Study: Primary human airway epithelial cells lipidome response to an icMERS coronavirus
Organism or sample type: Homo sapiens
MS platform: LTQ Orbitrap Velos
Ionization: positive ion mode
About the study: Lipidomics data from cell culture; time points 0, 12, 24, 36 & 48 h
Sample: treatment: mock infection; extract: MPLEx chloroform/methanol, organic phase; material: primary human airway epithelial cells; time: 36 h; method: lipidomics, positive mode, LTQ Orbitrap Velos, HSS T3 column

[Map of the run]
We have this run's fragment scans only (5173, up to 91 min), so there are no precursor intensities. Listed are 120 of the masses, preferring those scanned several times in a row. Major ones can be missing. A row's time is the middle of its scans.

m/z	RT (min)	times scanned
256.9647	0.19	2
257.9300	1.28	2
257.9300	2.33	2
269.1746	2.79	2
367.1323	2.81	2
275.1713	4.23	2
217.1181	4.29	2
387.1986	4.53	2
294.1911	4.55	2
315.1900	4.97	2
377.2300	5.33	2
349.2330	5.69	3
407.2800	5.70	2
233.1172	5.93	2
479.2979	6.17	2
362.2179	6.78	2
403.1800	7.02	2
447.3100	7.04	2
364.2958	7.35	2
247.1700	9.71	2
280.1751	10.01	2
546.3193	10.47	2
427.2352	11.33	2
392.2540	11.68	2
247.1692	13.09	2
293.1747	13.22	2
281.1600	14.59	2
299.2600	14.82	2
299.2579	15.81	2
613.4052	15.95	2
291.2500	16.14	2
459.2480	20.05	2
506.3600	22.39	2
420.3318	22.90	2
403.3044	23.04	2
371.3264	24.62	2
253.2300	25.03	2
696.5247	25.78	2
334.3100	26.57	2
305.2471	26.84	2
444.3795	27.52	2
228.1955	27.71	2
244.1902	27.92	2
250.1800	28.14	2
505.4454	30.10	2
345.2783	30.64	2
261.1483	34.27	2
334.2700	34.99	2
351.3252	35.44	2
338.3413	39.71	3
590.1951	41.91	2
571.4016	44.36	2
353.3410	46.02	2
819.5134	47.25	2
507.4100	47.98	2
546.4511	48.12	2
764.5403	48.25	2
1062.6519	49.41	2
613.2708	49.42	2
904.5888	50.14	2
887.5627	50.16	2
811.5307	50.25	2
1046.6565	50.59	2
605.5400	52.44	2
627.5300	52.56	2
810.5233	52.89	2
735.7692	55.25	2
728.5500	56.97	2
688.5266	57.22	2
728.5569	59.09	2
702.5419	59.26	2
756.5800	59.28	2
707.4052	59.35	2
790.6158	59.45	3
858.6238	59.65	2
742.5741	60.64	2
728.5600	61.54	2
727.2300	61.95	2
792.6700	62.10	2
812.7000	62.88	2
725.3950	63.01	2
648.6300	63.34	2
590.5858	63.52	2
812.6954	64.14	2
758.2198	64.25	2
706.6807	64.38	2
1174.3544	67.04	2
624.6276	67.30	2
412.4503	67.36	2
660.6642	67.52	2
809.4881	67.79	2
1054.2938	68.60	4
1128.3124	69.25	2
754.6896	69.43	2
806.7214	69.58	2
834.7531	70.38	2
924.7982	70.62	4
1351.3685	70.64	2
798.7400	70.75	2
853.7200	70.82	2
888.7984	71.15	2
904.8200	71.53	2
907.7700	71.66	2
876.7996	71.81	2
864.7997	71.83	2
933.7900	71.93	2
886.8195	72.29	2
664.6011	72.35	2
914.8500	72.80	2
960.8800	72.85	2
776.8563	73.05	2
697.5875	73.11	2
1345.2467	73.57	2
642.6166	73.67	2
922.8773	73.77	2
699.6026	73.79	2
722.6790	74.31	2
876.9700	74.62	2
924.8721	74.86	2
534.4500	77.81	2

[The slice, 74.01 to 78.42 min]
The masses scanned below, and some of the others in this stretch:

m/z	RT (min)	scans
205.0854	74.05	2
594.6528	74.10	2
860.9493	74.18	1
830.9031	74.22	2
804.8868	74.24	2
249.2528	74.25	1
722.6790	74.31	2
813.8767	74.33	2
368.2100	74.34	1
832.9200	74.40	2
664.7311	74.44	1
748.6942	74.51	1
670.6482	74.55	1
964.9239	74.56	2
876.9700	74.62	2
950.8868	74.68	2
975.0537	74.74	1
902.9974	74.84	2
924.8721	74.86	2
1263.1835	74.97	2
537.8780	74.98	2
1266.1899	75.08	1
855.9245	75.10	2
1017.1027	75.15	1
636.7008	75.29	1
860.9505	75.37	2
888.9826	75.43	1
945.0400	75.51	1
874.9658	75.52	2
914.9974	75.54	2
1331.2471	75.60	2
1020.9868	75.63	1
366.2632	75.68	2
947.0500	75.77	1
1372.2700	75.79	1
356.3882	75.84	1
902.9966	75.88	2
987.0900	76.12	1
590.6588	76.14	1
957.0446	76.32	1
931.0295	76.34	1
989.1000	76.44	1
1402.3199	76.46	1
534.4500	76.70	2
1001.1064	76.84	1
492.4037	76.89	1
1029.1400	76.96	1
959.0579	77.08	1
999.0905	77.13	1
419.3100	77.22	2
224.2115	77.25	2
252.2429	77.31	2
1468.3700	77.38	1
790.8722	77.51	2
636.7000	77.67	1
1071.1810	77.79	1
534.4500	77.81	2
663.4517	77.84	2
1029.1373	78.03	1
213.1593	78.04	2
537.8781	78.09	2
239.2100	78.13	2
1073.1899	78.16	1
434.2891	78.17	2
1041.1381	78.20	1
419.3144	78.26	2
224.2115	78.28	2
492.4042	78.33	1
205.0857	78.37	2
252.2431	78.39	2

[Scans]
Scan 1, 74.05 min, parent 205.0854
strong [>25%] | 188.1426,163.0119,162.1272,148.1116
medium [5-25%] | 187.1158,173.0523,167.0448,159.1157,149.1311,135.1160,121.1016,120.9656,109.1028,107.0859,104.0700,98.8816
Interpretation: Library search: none. Formula: undetermined. By mass alone: 121.1016 C9H13+, 107.0859 C8H11+.

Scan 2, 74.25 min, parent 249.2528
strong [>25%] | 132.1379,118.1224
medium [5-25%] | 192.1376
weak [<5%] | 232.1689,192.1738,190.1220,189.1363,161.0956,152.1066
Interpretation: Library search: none. Formula: undetermined. By mass alone: 132.1379 C7H18NO+, 118.1224 C6H16NO+.

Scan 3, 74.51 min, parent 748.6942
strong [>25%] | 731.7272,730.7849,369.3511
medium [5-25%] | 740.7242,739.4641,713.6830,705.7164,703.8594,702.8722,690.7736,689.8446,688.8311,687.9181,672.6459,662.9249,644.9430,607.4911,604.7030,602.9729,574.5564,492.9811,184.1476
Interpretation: cholesteryl ester; CE 24:3; C51H86O2; [M+NH4]+.
Peak assignments: 369.3511 C27H45+; 574.5564 C38H72NO2+; 672.6459 C48H82N+ (loss of C3H8O2); 713.6830 C51H87N+•

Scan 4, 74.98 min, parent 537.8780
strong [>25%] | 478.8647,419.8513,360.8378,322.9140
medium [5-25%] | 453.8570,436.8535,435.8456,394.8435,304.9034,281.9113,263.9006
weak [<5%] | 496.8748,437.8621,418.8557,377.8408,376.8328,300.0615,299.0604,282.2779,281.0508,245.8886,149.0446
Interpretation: Likely inorganic or metal-containing ion. Confidence 0.80.

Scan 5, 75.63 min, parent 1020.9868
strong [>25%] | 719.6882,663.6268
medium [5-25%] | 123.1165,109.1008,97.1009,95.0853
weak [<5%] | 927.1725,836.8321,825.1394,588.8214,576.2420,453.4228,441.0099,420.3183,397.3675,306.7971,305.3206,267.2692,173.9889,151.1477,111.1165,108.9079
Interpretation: Level 3: TG 62:0 | C65H126O6 | [M+NH4]+.
Peak assignments: 95.0853 C7H11+; 97.1009 C7H13+; 109.1008 C8H13+; 111.1165 C8H15+; 123.1165 C9H15+; 663.6268 C43H83O4+; 719.6882 C47H91O4+

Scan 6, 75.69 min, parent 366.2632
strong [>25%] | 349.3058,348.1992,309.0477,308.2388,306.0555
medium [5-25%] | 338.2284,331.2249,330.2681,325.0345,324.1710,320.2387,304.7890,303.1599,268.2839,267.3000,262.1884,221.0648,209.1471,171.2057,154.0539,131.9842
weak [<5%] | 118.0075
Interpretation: Best ion formula, uncertain: C21H36NO4+. This scan alone may not settle the call. Much of the strong signal is not assigned to this ion.

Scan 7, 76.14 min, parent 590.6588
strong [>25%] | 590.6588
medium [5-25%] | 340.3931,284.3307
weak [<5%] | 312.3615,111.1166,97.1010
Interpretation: Composition C41H84N+; not identified further. Confidence 0.94. Class: Organonitrogen compounds.
Candidates for C41H84N [M]+, with the chance of each: 20% [(Z)-docos-13-enyl]-heptadecyl-dimethylazanium, CCCCCCCCC=CCCCCCCCCCCCC[N+](C)(C)CCCCCCCCCCCCCCCCC; 80% not listed
Peak assignments: 97.1010 C7H13+; 284.3307 C19H42N+; 340.3931 C23H50N+; 590.6588 C41H84N+ precursor

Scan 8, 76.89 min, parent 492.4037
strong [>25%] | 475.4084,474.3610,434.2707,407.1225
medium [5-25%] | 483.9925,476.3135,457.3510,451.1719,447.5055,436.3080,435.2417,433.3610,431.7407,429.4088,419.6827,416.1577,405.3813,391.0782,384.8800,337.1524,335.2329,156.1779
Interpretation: Best ion formula, uncertain: C30H54NO4+. Much of the strong signal is not assigned to this ion.

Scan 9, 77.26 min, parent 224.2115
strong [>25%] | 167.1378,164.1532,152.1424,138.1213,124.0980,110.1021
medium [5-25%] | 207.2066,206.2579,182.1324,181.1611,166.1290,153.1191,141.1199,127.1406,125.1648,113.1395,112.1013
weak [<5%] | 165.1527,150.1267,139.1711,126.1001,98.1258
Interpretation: Composition C13H26N3+; not identified further. This scan alone may not settle the call. Much of the strong signal is not assigned to this ion.

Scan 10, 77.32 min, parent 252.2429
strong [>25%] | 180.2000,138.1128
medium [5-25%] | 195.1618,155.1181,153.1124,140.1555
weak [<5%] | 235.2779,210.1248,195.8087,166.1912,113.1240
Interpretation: Composition C15H30N3+; not identified further. This scan alone may not settle the call. Much of the strong signal is not assigned to this ion.

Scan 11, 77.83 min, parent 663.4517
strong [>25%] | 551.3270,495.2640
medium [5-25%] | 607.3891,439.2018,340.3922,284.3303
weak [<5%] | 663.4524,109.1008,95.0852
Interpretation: [M+H]+ of C42H63O4P, probably Tris(2,4-di-tert-butylphenyl)phosphate, CC(C)(C)c1ccc(OP(=O)(Oc2ccc(C(C)(C)C)cc2C(C)(C)C)Oc2ccc(C(C)(C)C)cc2C(C)(C)C)c(C(C)(C)C)c1. Confidence 0.80. Class: Organic phosphoric acids and derivatives.
Candidates for C42H63O4P [M+H]+, with the chance of each: 80% Tris(2,4-di-tert-butylphenyl)phosphate, CC(C)(C)c1ccc(OP(=O)(Oc2ccc(C(C)(C)C)cc2C(C)(C)C)Oc2ccc(C(C)(C)C)cc2C(C)(C)C)c(C(C)(C)C)c1; 4% tris(3,5-ditert-butylphenyl) phosphate, CC(C)(C)c1cc(OP(=O)(Oc2cc(C(C)(C)C)cc(C(C)(C)C)c2)Oc2cc(C(C)(C)C)cc(C(C)(C)C)c2)cc(C(C)(C)C)c1; 16% not listed
Peak assignments: 439.2018 C26H32O4P+; 495.2640 C30H40O4P+; 551.3270 C34H48O4P+; 607.3891 C38H56O4P+ (loss of C4H8); 663.4524 C42H64O4P+ precursor

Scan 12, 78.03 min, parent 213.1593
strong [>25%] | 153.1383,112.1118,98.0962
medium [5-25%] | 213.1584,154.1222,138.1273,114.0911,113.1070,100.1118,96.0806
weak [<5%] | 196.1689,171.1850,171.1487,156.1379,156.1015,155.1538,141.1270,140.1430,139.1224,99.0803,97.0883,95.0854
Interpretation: C11H21N2O2+; most likely C11H20N2O2 as [M+H]+. No structure assigned. Confidence 0.90.
Peak assignments: 96.0806 C6H10N+; 98.0962 C6H12N+; 100.1118 C6H14N+; 112.1118 C7H14N+; 113.1070 C6H13N2+; 114.0911 C6H12NO+ (loss of C5H9NO); 138.1273 C9H16N+ (loss of C2H5NO2); 153.1383 C9H17N2+ (loss of C2H4O2); 154.1222 C9H16NO+ (loss of C2H5NO); 156.1379 C9H18NO+ (loss of C2H3NO); 213.1584 C11H21N2O2+ precursor

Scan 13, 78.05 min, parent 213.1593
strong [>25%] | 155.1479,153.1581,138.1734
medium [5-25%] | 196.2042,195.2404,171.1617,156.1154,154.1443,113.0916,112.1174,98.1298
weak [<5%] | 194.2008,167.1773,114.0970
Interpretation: Composition C11H21N2O2+; not identified further. This scan alone may not settle the call. Much of the strong signal is not assigned to this ion.

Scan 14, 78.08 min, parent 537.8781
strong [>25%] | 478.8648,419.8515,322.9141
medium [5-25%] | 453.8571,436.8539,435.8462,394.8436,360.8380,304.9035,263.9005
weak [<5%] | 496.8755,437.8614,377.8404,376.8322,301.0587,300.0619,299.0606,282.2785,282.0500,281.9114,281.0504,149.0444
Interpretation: Likely inorganic or metal-containing ion. Confidence 0.80.

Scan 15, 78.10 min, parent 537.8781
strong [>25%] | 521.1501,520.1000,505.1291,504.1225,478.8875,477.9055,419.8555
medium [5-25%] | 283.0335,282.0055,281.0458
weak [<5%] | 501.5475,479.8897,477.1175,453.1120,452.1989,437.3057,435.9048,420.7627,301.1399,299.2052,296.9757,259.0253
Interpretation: Likely inorganic or metal-containing ion. This scan alone may not settle the call. Confidence 0.78.

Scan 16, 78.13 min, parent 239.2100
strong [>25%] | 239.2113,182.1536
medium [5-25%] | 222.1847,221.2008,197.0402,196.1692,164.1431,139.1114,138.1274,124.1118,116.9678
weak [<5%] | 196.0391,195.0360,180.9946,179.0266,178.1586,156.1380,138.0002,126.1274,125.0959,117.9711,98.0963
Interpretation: C14H27N2O+; most likely C14H26N2O as [M+H]+. No structure assigned. Confidence 0.71.
Peak assignments: 98.0963 C6H12N+; 124.1118 C8H14N+; 125.0959 C8H13O+; 126.1274 C8H16N+; 138.1274 C9H16N+; 139.1114 C9H15O+; 164.1431 C11H18N+ (loss of C3H9NO); 178.1586 C12H20N+ (loss of C2H7NO); 182.1536 C11H20NO+ (loss of C3H7N); 196.1692 C12H22NO+ (loss of C2H5N); 221.2008 C14H25N2+ (loss of H2O); 222.1847 C14H24NO+ (loss of NH3); 239.2113 C14H27N2O+ precursor

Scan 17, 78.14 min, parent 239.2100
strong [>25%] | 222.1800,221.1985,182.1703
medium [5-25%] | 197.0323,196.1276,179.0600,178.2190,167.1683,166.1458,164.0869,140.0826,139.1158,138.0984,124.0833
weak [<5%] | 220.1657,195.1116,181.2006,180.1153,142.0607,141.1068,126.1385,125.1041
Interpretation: Composition C14H27N2O+; not identified further. This scan alone may not settle the call.

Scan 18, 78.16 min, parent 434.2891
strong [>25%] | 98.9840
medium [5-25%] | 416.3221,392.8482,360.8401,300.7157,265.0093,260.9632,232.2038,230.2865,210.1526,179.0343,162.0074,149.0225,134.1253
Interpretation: Best ion formula, uncertain: C25H40NO5+. This scan alone may not settle the call. Much of the strong signal is not assigned to this ion.

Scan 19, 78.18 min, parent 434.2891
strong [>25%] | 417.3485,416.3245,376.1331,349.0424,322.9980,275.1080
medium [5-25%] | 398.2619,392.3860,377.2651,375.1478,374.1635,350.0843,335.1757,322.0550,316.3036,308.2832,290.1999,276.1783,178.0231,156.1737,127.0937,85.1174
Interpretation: Best ion formula, uncertain: C25H40NO5+. Much of the strong signal is not assigned to this ion.

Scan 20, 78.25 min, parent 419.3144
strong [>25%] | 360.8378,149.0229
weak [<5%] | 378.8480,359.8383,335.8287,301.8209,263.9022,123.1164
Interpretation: C26H43O4+; most likely C26H42O4 as [M+H]+. No structure assigned. Much of the strong signal is not assigned to this ion.

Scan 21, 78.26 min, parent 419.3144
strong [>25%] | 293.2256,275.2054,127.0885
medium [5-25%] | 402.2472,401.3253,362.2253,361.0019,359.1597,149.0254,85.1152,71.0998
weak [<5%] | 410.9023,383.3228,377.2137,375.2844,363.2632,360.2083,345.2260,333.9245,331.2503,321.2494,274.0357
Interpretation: Best ion formula, uncertain: C26H43O4+. This scan alone may not settle the call. Much of the strong signal is not assigned to this ion.

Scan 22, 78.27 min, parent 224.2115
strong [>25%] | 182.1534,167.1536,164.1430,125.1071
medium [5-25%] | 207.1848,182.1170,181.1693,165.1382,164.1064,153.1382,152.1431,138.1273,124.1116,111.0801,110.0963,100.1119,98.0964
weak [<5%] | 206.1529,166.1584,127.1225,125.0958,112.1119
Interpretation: C13H26N3+; most likely C13H25N3 as [M+H]+. No structure assigned. Confidence 0.87.
Candidates for C13H25N3 [M+H]+, with the chance of each: 11% CC(C)C1N2CC3(C)CN1CC(C)(C2)C3N; 89% not listed
Peak assignments: 98.0964 C6H12N+; 100.1119 C6H14N+; 110.0963 C7H12N+; 112.1119 C7H14N+; 124.1116 C8H14N+; 125.1071 C7H13N2+ (loss of C6H13N); 138.1273 C9H16N+ (loss of C4H10N2); 152.1431 C10H18N+ (loss of C3H8N2); 153.1382 C9H17N2+ (loss of C4H9N); 164.1430 C11H18N+ (loss of C2H8N2); 165.1382 C10H17N2+ (loss of C3H9N); 166.1584 C11H20N+ (loss of C2H6N2); 167.1536 C10H19N2+ (loss of C3H7N); 181.1693 C11H21N2+ (loss of C2H5N); 207.1848 C13H23N2+ (loss of NH3)

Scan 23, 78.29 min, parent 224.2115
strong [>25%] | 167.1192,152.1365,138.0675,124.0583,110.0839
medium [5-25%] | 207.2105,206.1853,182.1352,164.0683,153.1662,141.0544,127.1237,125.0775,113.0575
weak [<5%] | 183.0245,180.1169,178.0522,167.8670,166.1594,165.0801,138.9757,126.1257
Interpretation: Composition C13H26N3+; not identified further. This scan alone may not settle the call. Much of the strong signal is not assigned to this ion.

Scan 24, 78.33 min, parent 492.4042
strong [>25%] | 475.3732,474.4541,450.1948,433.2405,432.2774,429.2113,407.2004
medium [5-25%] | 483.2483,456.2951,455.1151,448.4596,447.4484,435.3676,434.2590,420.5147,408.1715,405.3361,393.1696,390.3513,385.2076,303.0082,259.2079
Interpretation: Best ion formula, uncertain: C30H54NO4+. Much of the strong signal is not assigned to this ion.

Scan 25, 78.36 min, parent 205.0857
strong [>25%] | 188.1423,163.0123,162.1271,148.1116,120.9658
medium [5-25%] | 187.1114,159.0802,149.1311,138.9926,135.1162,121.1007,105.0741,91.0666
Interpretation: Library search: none. Formula: undetermined. Neutral losses: CH2O2 to 159.0802.

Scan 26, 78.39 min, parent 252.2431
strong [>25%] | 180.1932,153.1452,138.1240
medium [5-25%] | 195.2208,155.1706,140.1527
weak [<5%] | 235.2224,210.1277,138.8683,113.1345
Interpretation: Composition C15H30N3+; not identified further. This scan alone may not settle the call. Much of the strong signal is not assigned to this ion.

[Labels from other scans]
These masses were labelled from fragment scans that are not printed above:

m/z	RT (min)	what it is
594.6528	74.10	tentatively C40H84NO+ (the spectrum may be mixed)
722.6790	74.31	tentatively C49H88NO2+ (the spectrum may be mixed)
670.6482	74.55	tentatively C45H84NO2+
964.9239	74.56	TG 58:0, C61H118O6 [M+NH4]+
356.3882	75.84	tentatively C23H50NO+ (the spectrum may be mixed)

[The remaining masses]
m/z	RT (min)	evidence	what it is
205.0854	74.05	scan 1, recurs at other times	not assigned (perhaps background, or a peak's tail)
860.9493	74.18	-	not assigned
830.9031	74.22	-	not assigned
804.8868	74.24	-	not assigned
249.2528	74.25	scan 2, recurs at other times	not assigned (perhaps background, or a peak's tail)
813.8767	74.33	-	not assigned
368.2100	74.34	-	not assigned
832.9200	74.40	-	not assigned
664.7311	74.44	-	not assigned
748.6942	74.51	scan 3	CE 24:3, C51H86O2 [M+NH4]+
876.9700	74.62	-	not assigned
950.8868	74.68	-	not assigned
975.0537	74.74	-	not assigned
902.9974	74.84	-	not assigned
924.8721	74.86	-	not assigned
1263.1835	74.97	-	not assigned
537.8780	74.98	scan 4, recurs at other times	probably an inorganic or metal-containing ion (perhaps background, or a peak's tail)
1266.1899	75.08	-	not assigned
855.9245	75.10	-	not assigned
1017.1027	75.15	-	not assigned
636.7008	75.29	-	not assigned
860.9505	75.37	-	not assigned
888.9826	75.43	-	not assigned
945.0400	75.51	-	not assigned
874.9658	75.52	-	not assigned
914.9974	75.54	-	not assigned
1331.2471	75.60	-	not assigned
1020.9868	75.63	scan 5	TG 62:0, C65H126O6 [M+NH4]+
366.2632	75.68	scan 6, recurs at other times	tentatively C21H36NO4+ (the spectrum may be mixed) (perhaps background, or a peak's tail)
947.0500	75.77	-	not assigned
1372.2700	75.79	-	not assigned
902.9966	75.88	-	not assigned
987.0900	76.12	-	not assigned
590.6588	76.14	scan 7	C41H84N+
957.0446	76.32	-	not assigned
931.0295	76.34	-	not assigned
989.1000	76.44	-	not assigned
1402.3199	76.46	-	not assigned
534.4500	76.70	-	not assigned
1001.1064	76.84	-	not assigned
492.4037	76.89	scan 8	tentatively C30H54NO4+ (the spectrum may be mixed)
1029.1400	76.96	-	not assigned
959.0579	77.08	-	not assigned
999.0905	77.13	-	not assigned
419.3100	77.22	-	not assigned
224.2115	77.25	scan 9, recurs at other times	probably C13H26N3+ (the spectrum may be mixed) (perhaps background, or a peak's tail)
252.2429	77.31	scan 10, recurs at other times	probably C15H30N3+ (the spectrum may be mixed) (perhaps background, or a peak's tail)
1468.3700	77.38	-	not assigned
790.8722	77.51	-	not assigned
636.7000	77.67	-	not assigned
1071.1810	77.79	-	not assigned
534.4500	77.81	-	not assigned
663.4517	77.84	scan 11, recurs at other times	likely Tris(2,4-di-tert-butylphenyl)phosphate, C42H63O4P [M+H]+, usually a lab contaminant (perhaps background, or a peak's tail)
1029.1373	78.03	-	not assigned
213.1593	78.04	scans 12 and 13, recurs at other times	probably C11H20N2O2 [M+H]+ (perhaps background, or a peak's tail)
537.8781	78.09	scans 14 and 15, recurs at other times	probably an inorganic or metal-containing ion (perhaps background, or a peak's tail)
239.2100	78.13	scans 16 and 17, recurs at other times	probably C14H26N2O [M+H]+ (perhaps background, or a peak's tail)
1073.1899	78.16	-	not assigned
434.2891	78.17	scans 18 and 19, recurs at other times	tentatively C25H40NO5+ (the spectrum may be mixed) (perhaps background, or a peak's tail)
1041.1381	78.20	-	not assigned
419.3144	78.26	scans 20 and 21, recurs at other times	probably C26H42O4 [M+H]+ (the spectrum may be mixed) (perhaps background, or a peak's tail)
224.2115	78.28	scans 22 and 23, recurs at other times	probably C13H25N3 [M+H]+ (perhaps background, or a peak's tail)
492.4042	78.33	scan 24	tentatively C30H54NO4+ (the spectrum may be mixed)
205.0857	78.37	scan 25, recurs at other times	not assigned (perhaps background, or a peak's tail)
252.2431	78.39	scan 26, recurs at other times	probably C15H30N3+ (the spectrum may be mixed) (perhaps background, or a peak's tail)